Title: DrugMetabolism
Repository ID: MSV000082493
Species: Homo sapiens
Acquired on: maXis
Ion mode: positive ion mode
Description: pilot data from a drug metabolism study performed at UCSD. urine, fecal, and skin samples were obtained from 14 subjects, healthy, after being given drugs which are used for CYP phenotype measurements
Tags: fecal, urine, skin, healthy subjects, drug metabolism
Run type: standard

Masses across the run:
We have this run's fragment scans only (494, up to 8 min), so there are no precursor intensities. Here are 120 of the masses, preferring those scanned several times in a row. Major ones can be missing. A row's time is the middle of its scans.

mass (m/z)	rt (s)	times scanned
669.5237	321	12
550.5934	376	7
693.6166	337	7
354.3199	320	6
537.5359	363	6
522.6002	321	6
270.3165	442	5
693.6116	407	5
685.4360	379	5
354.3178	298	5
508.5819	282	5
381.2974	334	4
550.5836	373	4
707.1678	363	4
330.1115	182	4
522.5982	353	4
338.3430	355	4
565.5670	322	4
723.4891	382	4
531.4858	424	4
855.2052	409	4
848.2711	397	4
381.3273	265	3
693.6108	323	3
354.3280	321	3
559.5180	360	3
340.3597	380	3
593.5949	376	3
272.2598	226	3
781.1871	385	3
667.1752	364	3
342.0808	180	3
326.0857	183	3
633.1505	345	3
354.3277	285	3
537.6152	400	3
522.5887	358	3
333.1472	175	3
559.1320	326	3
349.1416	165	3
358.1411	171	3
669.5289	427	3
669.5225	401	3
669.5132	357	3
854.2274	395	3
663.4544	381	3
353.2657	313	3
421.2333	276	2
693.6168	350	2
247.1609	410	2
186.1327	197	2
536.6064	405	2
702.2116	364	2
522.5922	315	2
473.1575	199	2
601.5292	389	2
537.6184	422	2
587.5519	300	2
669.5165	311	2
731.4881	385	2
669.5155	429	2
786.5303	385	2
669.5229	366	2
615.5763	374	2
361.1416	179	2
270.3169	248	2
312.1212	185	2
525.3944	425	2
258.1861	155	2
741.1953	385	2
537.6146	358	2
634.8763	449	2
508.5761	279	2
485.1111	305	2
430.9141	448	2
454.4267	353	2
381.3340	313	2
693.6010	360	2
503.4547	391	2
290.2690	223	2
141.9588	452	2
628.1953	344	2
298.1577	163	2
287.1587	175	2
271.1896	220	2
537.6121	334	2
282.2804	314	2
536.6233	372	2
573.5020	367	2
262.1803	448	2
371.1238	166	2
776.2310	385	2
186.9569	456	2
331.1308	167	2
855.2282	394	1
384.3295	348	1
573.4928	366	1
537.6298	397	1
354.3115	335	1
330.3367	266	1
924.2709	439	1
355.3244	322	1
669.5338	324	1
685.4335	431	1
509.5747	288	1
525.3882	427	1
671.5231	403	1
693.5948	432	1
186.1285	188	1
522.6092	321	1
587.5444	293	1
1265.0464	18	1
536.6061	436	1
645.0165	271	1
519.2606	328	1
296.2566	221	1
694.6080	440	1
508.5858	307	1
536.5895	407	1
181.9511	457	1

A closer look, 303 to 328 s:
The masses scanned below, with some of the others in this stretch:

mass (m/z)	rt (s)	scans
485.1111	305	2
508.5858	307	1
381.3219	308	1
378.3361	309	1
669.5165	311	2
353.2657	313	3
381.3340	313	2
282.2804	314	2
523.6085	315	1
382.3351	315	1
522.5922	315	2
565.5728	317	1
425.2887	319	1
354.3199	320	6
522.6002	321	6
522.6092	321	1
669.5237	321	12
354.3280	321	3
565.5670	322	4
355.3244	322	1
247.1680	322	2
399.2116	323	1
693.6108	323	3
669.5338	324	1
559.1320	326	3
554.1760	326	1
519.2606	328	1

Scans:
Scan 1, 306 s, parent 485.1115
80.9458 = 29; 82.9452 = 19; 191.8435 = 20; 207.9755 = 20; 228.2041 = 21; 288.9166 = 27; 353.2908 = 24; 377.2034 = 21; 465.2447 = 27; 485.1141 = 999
Tentative composition C23H21F3N2NaO3S+. Another ion of the same compound would help confirm this.

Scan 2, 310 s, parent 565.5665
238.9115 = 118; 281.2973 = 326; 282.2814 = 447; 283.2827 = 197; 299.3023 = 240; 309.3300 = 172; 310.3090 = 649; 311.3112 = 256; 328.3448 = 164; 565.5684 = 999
Assigned ions: 310.3090 C20H40NO+, 299.3023 C18H39N2O+. Tentative composition C36H73N2O2+.

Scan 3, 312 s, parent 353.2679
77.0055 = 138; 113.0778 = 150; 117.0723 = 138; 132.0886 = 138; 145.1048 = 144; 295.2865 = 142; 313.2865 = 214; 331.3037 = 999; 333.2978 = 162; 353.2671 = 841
Tentative composition C19H38NaO4+. Another ion of the same compound would help confirm this. Some main peaks are unassigned, so the spectrum may be mixed.

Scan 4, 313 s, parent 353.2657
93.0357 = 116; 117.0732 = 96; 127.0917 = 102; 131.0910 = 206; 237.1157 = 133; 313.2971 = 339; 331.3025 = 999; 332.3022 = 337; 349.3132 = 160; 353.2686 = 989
Tentative composition C19H38NaO4+. Another ion of the same compound would help confirm this. Some main peaks are unassigned, so the spectrum may be mixed.

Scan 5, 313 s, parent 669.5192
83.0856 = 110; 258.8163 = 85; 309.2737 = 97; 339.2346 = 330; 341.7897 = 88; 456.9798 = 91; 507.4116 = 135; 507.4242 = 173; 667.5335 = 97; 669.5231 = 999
Small ions: 83.0856 C6H11+. Formula: undetermined. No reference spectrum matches.

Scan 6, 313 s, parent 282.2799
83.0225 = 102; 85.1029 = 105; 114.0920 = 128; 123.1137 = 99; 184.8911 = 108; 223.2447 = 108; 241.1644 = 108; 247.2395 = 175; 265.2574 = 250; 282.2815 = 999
Formula: undetermined. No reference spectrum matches.

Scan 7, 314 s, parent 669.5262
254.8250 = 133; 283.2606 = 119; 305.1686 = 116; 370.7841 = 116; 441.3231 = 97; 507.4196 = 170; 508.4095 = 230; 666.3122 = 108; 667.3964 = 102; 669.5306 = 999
Tentative composition C34H73N2O10+. Another ion of the same compound would help confirm this.

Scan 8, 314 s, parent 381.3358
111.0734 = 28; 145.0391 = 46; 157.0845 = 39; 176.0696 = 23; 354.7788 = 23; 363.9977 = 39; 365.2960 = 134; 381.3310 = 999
Tentative composition C24H45O3+. Another ion of the same compound would help confirm this.

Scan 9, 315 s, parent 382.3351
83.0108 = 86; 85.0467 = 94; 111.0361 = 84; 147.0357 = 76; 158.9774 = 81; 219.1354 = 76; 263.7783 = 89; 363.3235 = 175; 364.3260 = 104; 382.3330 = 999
Mass differences fit H2O to 364.3260. Tentative composition C23H44NO3+. A better scan would help confirm this.

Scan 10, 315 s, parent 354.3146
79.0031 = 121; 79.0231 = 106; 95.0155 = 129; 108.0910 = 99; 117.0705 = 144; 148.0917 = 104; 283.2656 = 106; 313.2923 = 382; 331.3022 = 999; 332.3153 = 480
Formula: undetermined. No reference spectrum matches.

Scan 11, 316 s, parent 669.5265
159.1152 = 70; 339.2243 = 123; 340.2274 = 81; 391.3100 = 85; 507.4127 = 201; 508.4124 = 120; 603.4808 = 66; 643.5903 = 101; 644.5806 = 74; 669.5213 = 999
Tentative composition C34H73N2O10+. Another ion of the same compound would help confirm this.

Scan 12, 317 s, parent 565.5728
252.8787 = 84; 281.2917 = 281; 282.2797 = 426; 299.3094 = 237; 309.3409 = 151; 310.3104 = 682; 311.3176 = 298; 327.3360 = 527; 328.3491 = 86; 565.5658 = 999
[M+H]+ of C36H72N2O2; a weak lead is N-[2-(hexadecanoylamino)ethyl]octadecanamide, CCCCCCCCCCCCCCCCCC(=O)NCCNC(=O)CCCCCCCCCCCCCCC or something close to it. A better scan would help confirm this. Estimated probability 0.68.

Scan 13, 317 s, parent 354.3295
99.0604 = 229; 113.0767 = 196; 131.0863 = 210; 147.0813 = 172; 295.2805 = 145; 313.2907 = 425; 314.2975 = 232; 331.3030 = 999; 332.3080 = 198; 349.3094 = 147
Formula: undetermined. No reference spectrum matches.

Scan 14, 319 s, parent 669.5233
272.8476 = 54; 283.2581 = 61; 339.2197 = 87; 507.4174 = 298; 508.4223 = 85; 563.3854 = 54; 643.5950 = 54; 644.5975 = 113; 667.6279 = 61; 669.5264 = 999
Tentative composition C34H73N2O10+. Another ion of the same compound would help confirm this.

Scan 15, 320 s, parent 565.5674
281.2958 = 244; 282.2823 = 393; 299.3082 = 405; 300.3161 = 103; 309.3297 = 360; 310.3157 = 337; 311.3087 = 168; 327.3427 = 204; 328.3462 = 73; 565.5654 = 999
Tentative composition C36H73N2O2+.

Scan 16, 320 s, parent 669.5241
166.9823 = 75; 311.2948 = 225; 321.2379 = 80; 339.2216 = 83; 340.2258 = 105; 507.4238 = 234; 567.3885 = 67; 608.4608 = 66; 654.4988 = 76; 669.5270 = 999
Tentative composition C34H73N2O10+. Another ion of the same compound would help confirm this. Estimated probability 0.54.

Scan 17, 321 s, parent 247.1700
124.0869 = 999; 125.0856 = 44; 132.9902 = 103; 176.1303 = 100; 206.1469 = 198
Tentative composition C16H23O2+. A better scan would help confirm this. Estimated probability 0.87.

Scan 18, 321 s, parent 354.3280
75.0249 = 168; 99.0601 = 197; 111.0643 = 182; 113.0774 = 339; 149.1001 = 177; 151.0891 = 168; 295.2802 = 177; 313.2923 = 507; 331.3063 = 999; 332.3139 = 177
Small ions: 111.0643 C4H7N4+. Formula: undetermined. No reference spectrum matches.

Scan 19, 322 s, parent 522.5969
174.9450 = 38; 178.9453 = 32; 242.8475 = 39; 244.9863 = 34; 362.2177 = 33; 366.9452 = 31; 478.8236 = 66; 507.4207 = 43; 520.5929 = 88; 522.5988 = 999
Tentative composition C36H76N+.

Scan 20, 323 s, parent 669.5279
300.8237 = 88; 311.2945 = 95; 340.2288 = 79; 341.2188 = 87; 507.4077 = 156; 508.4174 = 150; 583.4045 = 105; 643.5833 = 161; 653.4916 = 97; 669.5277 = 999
Tentative composition C34H73N2O10+. Another ion of the same compound would help confirm this.

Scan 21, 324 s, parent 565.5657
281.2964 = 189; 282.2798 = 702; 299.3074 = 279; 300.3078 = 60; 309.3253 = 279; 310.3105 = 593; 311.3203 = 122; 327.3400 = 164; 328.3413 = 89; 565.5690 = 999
[M+H]+ of C36H72N2O2; probably N-[2-(hexadecanoylamino)ethyl]octadecanamide, CCCCCCCCCCCCCCCCCC(=O)NCCNC(=O)CCCCCCCCCCCCCCC or a near isomer. Estimated probability 0.71.

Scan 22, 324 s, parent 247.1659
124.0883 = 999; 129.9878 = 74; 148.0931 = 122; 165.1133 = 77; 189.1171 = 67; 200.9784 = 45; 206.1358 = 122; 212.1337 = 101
Tentative composition C12H19N6+. A better scan would help confirm this.

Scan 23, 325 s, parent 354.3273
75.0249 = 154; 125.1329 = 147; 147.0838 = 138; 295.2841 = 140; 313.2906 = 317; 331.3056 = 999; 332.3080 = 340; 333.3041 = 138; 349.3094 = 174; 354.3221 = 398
Small ions: 125.1329 C9H17+. Formula: undetermined. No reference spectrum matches.

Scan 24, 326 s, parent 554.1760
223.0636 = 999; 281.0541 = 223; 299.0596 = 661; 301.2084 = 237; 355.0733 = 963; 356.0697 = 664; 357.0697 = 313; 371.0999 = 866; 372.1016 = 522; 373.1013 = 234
Formula: undetermined. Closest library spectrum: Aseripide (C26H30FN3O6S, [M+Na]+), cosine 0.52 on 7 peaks; too weak to name it.

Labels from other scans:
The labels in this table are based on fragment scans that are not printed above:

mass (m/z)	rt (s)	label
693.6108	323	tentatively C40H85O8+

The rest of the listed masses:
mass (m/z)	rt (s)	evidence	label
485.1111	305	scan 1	tentatively C23H21F3N2NaO3S+
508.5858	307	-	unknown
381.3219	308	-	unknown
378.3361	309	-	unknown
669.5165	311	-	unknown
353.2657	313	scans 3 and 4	tentatively C19H38NaO4+ (the spectrum may be mixed)
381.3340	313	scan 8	tentatively C24H45O3+
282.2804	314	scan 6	unknown
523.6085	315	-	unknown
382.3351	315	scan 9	tentatively C23H44NO3+
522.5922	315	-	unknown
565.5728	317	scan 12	tentatively N-[2-(hexadecanoylamino)ethyl]octadecanamide or an isomer, C36H72N2O2 [M+H]+, usually a lab contaminant
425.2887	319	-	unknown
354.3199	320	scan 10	unknown
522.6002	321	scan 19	tentatively C36H76N+
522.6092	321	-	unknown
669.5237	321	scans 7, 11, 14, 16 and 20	tentatively C34H73N2O10+
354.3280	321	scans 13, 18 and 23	unknown
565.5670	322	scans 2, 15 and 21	likely N-[2-(hexadecanoylamino)ethyl]octadecanamide or an isomer, C36H72N2O2 [M+H]+, usually a lab contaminant
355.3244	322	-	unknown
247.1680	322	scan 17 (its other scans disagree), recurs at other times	tentatively C16H23O2+ (perhaps background, or a peak's tail)
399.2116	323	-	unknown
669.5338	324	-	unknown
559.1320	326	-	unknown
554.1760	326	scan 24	unknown
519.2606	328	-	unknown